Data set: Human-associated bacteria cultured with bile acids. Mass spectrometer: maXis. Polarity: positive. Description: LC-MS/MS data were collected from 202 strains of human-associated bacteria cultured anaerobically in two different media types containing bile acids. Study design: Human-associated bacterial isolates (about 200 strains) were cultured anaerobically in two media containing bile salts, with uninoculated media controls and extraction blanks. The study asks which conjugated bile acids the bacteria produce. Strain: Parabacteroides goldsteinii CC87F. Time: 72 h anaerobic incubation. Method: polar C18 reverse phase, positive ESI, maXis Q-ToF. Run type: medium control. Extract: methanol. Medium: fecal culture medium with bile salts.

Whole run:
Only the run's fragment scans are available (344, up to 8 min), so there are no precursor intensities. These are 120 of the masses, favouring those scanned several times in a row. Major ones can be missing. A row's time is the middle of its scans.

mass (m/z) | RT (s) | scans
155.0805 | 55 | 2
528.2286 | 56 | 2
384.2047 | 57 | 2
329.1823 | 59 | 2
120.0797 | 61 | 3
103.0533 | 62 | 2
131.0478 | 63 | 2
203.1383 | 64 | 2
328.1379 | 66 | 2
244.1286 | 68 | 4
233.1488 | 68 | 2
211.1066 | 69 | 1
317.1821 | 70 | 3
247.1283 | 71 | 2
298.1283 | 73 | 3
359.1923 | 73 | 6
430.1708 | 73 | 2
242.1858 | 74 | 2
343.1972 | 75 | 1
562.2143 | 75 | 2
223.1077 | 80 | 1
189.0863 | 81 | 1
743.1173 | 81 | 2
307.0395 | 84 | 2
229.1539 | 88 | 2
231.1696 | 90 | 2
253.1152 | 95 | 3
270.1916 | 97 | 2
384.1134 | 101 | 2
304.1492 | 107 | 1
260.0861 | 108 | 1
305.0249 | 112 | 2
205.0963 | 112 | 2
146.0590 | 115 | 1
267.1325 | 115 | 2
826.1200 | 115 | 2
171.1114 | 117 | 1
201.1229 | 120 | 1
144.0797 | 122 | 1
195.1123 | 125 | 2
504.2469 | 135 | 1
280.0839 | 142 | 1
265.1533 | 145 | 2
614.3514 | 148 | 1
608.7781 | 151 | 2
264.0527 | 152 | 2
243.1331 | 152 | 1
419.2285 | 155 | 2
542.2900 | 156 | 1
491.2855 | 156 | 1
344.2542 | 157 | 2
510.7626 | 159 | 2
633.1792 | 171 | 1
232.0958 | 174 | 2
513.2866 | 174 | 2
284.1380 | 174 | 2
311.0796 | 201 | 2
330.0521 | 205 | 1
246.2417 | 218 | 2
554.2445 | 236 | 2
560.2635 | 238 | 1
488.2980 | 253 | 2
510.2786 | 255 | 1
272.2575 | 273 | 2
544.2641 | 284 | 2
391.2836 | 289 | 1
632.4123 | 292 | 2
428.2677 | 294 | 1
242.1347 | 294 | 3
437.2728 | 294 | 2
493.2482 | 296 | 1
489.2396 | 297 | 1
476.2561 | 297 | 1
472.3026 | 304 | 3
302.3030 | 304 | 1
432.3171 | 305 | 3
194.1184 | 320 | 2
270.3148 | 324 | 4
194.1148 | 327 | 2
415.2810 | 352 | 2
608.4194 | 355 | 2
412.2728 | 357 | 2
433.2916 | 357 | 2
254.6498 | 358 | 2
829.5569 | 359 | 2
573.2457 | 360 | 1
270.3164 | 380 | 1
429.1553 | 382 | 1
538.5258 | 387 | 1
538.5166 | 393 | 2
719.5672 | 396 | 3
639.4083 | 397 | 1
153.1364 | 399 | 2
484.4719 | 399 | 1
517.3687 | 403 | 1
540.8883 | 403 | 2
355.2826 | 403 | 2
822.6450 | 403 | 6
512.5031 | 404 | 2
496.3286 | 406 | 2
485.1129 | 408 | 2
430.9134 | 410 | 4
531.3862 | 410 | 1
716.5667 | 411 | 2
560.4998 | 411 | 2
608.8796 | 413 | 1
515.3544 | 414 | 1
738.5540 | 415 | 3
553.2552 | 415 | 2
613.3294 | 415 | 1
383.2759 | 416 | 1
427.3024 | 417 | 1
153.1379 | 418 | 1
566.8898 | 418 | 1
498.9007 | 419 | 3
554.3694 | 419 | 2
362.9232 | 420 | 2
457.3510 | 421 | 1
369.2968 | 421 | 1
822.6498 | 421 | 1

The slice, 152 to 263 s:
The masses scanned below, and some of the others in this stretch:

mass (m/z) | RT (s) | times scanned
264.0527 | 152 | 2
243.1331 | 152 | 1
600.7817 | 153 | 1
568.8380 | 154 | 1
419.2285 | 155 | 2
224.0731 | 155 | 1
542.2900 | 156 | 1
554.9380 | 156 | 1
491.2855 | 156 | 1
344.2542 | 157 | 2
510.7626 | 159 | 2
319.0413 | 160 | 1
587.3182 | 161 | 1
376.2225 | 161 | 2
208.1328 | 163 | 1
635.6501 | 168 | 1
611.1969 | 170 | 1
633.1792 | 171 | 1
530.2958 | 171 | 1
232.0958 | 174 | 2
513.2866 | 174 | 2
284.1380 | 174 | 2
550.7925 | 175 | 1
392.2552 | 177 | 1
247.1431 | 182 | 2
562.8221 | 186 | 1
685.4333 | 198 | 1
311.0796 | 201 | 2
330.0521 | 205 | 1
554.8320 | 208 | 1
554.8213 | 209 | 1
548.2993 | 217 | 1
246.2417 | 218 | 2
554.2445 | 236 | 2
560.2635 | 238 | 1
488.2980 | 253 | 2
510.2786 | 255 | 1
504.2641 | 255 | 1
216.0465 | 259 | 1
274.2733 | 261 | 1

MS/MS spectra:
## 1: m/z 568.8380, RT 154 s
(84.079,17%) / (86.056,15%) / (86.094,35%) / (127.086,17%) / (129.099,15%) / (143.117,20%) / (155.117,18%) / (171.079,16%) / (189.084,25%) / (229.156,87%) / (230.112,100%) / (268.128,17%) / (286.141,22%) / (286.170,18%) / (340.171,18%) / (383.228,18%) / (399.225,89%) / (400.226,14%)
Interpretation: Unknown.

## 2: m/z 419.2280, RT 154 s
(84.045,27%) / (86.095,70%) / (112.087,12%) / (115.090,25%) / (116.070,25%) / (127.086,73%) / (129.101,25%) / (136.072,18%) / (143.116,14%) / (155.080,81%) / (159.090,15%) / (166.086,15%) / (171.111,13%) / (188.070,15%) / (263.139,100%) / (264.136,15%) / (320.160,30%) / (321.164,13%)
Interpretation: Ion C21H31N4O5+, likely [M+H]+ of C21H30N4O5; structure open. This scan alone may not settle the call.
Peak assignments: 84.045 C4H6NO+ | 112.087 C5H10N3+ | 127.086 C6H11N2O+ | 136.072 C3H10N3O3+ | 166.086 C9H12NO2+ | 188.070 C11H10NO2+ | 263.139 C14H19N2O3+ loss of C7H12N2O2 | 264.136 C15H20O4+• | 320.160 C16H22N3O4+ loss of C5H9NO

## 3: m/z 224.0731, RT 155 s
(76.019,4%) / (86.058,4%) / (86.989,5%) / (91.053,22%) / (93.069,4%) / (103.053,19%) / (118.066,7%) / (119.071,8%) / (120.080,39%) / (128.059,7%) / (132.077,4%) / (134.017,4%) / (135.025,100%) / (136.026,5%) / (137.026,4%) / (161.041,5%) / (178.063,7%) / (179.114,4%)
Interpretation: Ion formula C11H14NO2S+; adduct and structure open. This scan alone may not settle the call.

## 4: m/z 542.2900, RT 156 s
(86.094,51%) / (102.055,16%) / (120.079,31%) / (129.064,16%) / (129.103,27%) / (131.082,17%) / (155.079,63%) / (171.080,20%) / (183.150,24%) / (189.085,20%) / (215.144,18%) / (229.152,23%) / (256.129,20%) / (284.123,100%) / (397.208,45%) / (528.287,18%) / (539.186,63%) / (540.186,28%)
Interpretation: Low-mass fragments fit 129.103 C6H13N2O+, 102.055 C4H8NO2+.

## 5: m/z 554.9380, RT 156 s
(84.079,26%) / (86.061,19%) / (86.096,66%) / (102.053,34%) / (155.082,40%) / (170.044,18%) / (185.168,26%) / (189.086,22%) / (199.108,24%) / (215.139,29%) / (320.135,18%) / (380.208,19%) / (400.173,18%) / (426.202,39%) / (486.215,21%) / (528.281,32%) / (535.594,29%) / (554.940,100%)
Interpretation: Low-mass fragments fit 86.096 C5H12N+. Possible markers: 86.096 (leucine or isoleucine immonium).

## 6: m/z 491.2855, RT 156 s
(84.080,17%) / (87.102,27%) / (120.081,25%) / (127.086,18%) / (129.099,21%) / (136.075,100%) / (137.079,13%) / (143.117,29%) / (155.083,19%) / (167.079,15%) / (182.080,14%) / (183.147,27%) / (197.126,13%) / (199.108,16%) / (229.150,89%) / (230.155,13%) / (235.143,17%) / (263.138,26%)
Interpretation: Tentative composition C25H39N4O6+.

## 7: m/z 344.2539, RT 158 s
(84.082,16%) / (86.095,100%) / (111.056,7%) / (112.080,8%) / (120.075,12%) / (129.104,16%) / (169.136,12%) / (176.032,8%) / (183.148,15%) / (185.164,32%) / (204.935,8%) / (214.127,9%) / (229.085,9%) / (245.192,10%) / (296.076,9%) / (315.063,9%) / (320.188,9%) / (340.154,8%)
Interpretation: Ion formula C17H34N3O4+; adduct and structure open. This scan alone may not settle the call.
Peak assignments: 84.082 C5H10N+ | 86.095 C5H12N+ | 111.056 C5H7N2O+ | 185.164 C10H21N2O+ loss of C7H13NO3
Chance of each structure for C17H33N3O4 [M+H]+: Leu-Val-Ile, CCC(C)C(NC(=O)C(NC(=O)C(N)CC(C)C)C(C)C)C(=O)O 10% | Ile-Val-Ile, CCC(C)C(N)C(=O)NC(C(=O)NC(C(=O)O)C(C)CC)C(C)C 4% | Ile-Ile-Val, CCC(C)C(N)C(=O)NC(C(=O)NC(C(=O)O)C(C)C)C(C)CC 4% | CCCC(N)C(=O)NC(C(=O)NC(C(=O)O)C(C)CC)C(C)CC (in silico) 3% | other 79%

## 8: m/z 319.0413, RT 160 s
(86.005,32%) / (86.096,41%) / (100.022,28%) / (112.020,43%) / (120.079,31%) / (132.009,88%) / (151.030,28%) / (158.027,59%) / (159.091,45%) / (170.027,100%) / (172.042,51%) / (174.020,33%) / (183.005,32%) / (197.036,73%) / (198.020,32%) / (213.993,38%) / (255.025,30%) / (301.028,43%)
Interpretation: Tentative composition C11H15N2O5S2+. This scan alone may not settle the call.
Peak assignments: 86.096 C5H12N+ | 100.022 C4H6NS+ | 158.027 C6H8NO2S+ loss of C5H7NO3S | 170.027 C7H8NO2S+ loss of C4H7NO3S | 172.042 C7H10NO2S+ loss of C4H5NO3S | 213.993 C8H6O5S+• | 255.025 C10H11N2O2S2+ loss of CH2O2 + H2O

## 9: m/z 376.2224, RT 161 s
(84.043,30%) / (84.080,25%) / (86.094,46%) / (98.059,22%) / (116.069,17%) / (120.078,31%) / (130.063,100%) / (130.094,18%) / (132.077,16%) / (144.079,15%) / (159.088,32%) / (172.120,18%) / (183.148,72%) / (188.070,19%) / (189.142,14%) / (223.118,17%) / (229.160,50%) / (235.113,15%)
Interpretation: Ion C20H30N3O4+, likely [M+H]+ of C20H29N3O4; structure open. This scan alone may not settle the call.
Peak assignments: 84.043 C4H6NO+ | 98.059 C5H8NO+ | 132.077 C4H10N3O2+ | 183.148 C10H19N2O+ loss of C10H11NO3 | 188.070 C11H10NO2+ loss of C9H20N2O2 | 229.160 C16H21O+ loss of C4H9N3O3 | 235.113 C17H15O+

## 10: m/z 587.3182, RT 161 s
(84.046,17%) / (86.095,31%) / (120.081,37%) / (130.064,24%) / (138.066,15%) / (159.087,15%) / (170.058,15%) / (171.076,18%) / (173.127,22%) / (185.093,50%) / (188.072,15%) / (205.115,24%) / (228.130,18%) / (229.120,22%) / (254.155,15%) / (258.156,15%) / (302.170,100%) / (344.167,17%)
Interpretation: Ion C29H43N6O7+, likely [M+H]+ of C29H42N6O7; structure open. Class: Polypeptides. This scan alone may not settle the call.
Peak assignments: 120.081 C8H10N+ | 138.066 C6H8N3O+ | 159.087 C5H11N4O2+ | 171.076 C7H11N2O3+ | 188.072 C11H10NO2+ | 228.130 C5H18N5O5+ | 229.120 C11H13N6+ | 254.155 C17H20NO+ | 258.156 C10H20N5O3+ | 302.170 C13H24N3O5+ | 344.167 C14H24N4O6+•

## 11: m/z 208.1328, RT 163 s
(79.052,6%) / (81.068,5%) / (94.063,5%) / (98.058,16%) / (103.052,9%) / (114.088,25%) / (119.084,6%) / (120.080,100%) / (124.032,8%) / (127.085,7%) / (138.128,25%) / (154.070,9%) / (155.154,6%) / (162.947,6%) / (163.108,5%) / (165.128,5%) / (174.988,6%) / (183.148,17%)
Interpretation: Ion formula C12H18NO2+; adduct and structure open. This scan alone may not settle the call.

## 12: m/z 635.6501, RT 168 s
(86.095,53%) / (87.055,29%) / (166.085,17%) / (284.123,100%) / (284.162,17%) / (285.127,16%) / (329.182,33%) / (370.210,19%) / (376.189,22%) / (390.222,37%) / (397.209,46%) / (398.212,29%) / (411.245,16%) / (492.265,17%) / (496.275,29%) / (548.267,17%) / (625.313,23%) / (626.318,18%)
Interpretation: Low-mass fragments fit 87.055 C3H7N2O+, 86.095 C5H12N+. Possible markers: 86.095 (leucine or isoleucine immonium).

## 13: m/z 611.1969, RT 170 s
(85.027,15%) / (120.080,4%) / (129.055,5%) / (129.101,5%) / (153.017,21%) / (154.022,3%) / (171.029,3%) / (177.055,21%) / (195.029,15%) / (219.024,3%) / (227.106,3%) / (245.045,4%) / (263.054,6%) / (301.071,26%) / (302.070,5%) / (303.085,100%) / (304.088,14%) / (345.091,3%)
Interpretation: Tentatively Hesperidin, COc1ccc(C2CC(=O)c3c(O)cc(OC4OC(COC5OC(C)C(O)C(O)C5O)C(O)C(O)C4O)cc3O2)cc1O or a related isomer (C28H34O15, [M+H]+). Class: Flavonoids.
Peak assignments: 129.055 C6H9O3+ | 177.055 C10H9O3+ | 195.029 C9H7O5+ | 245.045 C13H9O5+ | 263.054 C13H11O6+ | 301.071 C16H13O6+ | 303.085 C16H15O6+

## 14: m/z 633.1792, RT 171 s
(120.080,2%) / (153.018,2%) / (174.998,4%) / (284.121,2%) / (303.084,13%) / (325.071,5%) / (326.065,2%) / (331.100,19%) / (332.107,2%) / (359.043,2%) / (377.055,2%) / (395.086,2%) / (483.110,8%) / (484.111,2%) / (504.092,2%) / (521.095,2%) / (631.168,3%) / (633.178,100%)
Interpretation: Comes out with scan 13, and the two masses fit one molecule, C28H34O15, as [M+H]+ there and [M+Na]+ here. Without that clue: Low-mass fragments fit 120.080 C8H10N+. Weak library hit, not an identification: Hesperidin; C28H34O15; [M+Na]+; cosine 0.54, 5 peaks.

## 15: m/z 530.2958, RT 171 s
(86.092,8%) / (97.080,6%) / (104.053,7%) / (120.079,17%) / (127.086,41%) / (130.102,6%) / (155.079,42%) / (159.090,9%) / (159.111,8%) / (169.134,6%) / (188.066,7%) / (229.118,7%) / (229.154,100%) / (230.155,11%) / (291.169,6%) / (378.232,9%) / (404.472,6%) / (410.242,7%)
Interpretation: Tentative composition C27H40N5O6+. This scan alone may not settle the call.
Peak assignments: 127.086 C6H11N2O+ | 155.079 C5H9N5O+• | 169.134 C9H17N2O+ | 188.066 C6H10N3O4+ | 229.118 C10H17N2O4+
Chance of each structure for C27H39N5O6 [M+H]+: CCC(C)C(NC(=O)C1CCCN1C(=O)C(Cc1ccccc1)NC(=O)C1CCCN1C(=O)CN)C(=O)O 11% | CC(C)CC(NC(=O)C1CCCN1C(=O)C(Cc1ccccc1)NC(=O)C1CCCN1C(=O)CN)C(=O)O 6% | other 83%

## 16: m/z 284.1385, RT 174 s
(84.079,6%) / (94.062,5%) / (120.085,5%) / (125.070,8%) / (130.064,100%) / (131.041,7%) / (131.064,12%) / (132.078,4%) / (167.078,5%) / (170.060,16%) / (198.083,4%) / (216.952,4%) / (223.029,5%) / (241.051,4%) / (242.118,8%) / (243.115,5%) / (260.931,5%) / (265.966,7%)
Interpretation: Ion formula C16H18N3O2+; adduct and structure open.

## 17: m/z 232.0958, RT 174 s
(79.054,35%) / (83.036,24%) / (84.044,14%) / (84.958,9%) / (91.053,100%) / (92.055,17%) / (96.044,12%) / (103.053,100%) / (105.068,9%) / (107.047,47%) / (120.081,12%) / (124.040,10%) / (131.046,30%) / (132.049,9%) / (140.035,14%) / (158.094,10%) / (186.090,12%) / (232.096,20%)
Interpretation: Ion formula C13H14NO3+; adduct and structure open. This scan alone may not settle the call.

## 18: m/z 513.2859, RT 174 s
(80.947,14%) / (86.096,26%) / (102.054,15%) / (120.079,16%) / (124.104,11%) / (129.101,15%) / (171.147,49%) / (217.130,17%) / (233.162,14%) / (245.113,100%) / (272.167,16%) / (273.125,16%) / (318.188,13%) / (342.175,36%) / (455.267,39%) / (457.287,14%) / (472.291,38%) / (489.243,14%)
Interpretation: Low-mass fragments fit 86.096 C5H12N+. Possible markers: 86.096 (leucine or isoleucine immonium).

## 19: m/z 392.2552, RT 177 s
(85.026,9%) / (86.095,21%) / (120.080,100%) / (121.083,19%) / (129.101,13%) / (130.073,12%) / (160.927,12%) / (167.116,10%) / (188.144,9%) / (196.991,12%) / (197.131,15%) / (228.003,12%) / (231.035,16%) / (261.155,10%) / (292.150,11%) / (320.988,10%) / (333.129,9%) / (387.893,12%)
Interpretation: Ion formula C21H34N3O4+; adduct and structure open.

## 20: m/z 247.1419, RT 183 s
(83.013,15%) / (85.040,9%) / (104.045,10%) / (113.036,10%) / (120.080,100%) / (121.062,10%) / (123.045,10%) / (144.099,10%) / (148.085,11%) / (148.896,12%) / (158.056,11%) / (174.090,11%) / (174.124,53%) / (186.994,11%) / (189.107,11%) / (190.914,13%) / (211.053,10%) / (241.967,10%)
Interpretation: Low-mass fragments fit 123.045 C7H7O2+, 120.080 C8H10N+, 85.040 C3H5N2O+, 83.013 C4H3O2+. Possible markers: 120.080 (phenylalanine immonium).

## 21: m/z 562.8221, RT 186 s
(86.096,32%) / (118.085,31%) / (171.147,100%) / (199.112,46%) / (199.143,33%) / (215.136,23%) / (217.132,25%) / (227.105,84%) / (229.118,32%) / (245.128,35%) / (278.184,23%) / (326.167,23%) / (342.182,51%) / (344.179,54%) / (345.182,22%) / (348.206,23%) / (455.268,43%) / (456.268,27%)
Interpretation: Low-mass fragments fit 86.096 C5H12N+. Possible markers: 86.096 (leucine or isoleucine immonium).

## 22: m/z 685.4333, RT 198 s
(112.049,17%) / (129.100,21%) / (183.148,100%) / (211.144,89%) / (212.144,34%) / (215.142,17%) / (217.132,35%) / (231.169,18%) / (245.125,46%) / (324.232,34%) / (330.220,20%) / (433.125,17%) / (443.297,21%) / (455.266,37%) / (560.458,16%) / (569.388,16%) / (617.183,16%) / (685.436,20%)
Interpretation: Tentative composition C36H57N6O7+. This scan alone may not settle the call.
Peak assignments: 211.144 C11H19N2O2+ | 215.142 C13H17N3+• | 245.125 C9H17N4O4+ | 324.232 C22H30NO+ | 455.266 C25H35N4O4+ | 569.388 C29H53N4O7+ loss of C7H4N2 | 685.436 C36H57N6O7+ (precursor)
Chance of each structure for C36H56N6O7 [M+H]+: CCC(C)C(NC(=O)C(NC(=O)C1CCCN1C(=O)C(Cc1ccccc1)NC(=O)C1CCCN1)C(C)CC)C(=O)NC(C(=O)O)C(C)C 13% | CCC(C)C(N)C(=O)N1CCCC1C(=O)NC(Cc1ccccc1)C(=O)N1CCCC1C(=O)NC(CC(C)C)C(=O)NC(C(=O)O)C(C)C (in silico) 4% | other 83%

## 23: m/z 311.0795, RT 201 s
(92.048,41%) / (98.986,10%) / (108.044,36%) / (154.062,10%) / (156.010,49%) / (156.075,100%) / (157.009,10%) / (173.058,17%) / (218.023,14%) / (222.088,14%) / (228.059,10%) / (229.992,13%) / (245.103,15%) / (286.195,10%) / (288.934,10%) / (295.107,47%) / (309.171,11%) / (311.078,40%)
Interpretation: Ion formula C12H15N4O4S+; adduct and structure open.

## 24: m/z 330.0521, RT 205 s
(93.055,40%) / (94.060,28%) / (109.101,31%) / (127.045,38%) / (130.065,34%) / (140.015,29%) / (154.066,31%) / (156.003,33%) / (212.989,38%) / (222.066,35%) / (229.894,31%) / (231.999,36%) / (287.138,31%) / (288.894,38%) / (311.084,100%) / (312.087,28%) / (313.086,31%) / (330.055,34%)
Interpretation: Low-mass fragments fit 130.065 C9H8N+, 109.101 C8H13+, 93.055 C3H9O3+. Possible markers: 130.065 (indole methylene).

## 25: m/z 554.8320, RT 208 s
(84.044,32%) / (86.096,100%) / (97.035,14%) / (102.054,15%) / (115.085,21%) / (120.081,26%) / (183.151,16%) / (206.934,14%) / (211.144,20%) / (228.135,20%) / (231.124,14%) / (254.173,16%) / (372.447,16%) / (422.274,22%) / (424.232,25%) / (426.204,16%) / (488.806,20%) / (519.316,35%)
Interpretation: Low-mass fragments fit 120.081 C8H10N+, 86.096 C5H12N+, 84.044 C4H6NO+. Possible markers: 120.081 (phenylalanine immonium), 86.096 (leucine or isoleucine immonium), 84.044 (glutamate or glutamine fragment).

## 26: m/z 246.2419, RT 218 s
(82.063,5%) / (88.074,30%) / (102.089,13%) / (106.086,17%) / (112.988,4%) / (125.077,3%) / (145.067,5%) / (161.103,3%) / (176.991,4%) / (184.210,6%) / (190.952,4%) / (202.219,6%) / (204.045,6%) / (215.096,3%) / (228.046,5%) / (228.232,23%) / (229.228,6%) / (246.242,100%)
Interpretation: Tentative composition C14H32NO2+.

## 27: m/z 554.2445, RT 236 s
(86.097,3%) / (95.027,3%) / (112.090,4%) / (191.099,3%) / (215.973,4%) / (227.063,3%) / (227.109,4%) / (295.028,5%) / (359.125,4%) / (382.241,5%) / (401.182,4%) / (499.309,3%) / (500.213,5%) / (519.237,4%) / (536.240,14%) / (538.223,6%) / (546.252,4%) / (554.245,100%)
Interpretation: Precursor loses 3 H2O to 500.213. Low-mass fragments fit 86.097 C5H12N+. Possible markers: 86.097 (leucine or isoleucine immonium).

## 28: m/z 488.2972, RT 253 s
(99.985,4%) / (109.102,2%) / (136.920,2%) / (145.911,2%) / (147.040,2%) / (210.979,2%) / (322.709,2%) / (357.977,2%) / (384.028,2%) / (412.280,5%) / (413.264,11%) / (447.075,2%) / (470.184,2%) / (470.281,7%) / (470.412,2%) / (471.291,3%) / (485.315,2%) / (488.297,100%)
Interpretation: Tentatively glycocholic acid, CC(CCC(=O)NCC(=O)O)C1CCC2C3C(O)CC4CC(O)CCC4(C)C3CC(O)C12C or a related isomer (C26H43NO6, [M+Na]+).

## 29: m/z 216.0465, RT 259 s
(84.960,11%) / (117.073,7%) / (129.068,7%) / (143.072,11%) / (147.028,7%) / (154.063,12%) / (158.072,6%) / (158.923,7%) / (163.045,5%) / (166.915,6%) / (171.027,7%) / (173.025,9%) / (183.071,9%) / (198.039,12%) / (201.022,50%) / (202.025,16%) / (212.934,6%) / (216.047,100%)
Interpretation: Tentative composition C12H10NOS+. This scan alone may not settle the call.

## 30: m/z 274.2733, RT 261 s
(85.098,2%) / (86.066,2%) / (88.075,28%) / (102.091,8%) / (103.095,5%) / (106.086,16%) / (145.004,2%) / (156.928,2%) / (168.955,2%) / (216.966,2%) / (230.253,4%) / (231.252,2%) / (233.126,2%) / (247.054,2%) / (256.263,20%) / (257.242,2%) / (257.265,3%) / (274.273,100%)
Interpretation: Ion formula C16H36NO2+; adduct and structure open. Class: Organonitrogen compounds.
Peak assignments: 102.091 C5H12NO+ loss of C11H24O | 106.086 C4H12NO2+ loss of C12H24 | 256.263 C16H34NO+ loss of H2O | 274.273 C16H36NO2+ (precursor)

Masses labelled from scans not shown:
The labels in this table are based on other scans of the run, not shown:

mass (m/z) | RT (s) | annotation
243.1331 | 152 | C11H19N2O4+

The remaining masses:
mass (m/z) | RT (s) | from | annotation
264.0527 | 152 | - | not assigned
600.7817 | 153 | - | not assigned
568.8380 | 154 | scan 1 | not assigned
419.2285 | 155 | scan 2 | probably C21H30N4O5 [M+H]+
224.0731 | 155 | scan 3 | probably C11H14NO2S+
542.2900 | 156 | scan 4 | not assigned
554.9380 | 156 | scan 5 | not assigned
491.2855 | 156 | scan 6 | tentatively C25H39N4O6+
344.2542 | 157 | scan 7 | probably C17H34N3O4+
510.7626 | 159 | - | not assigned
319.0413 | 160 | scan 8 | tentatively C11H15N2O5S2+
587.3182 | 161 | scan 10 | probably C29H42N6O7 [M+H]+
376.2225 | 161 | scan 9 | probably C20H29N3O4 [M+H]+
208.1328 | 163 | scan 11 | probably C12H18NO2+
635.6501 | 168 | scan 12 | not assigned
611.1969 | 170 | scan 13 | tentatively Hesperidin or an isomer, C28H34O15 [M+H]+
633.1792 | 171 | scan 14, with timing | probably [M+Na]+ of the molecule that gives 611.1969 (tentatively Hesperidin or an isomer)
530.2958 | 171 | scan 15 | tentatively C27H40N5O6+
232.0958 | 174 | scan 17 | probably C13H14NO3+
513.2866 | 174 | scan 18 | not assigned
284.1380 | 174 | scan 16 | probably C16H18N3O2+
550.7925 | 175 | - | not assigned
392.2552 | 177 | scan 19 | probably C21H34N3O4+
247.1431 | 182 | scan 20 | not assigned
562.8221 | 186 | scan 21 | not assigned
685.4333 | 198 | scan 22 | tentatively C36H57N6O7+
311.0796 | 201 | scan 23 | probably C12H15N4O4S+
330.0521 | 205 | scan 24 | not assigned
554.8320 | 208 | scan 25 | not assigned
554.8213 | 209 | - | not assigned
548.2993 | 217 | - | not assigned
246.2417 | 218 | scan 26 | tentatively C14H32NO2+
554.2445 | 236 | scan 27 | not assigned
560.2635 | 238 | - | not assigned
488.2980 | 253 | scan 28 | tentatively glycocholic acid or an isomer, C26H43NO6 [M+Na]+
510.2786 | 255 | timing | probably [M+2Na-H]+ of the molecule that gives 488.2980 (tentatively glycocholic acid or an isomer)
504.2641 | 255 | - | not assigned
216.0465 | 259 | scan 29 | tentatively C12H10NOS+
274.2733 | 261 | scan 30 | C16H36NO2+

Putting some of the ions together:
- At 170 s, 2 masses probably come from one molecule, tentatively Hesperidin or an isomer (C28H34O15): 611.1969 [M+H]+ and 633.1792 [M+Na]+.
- At 253 s, 2 masses probably come from one molecule, tentatively glycocholic acid or an isomer (C26H43NO6): 488.2980 [M+Na]+ and 510.2786 [M+2Na-H]+.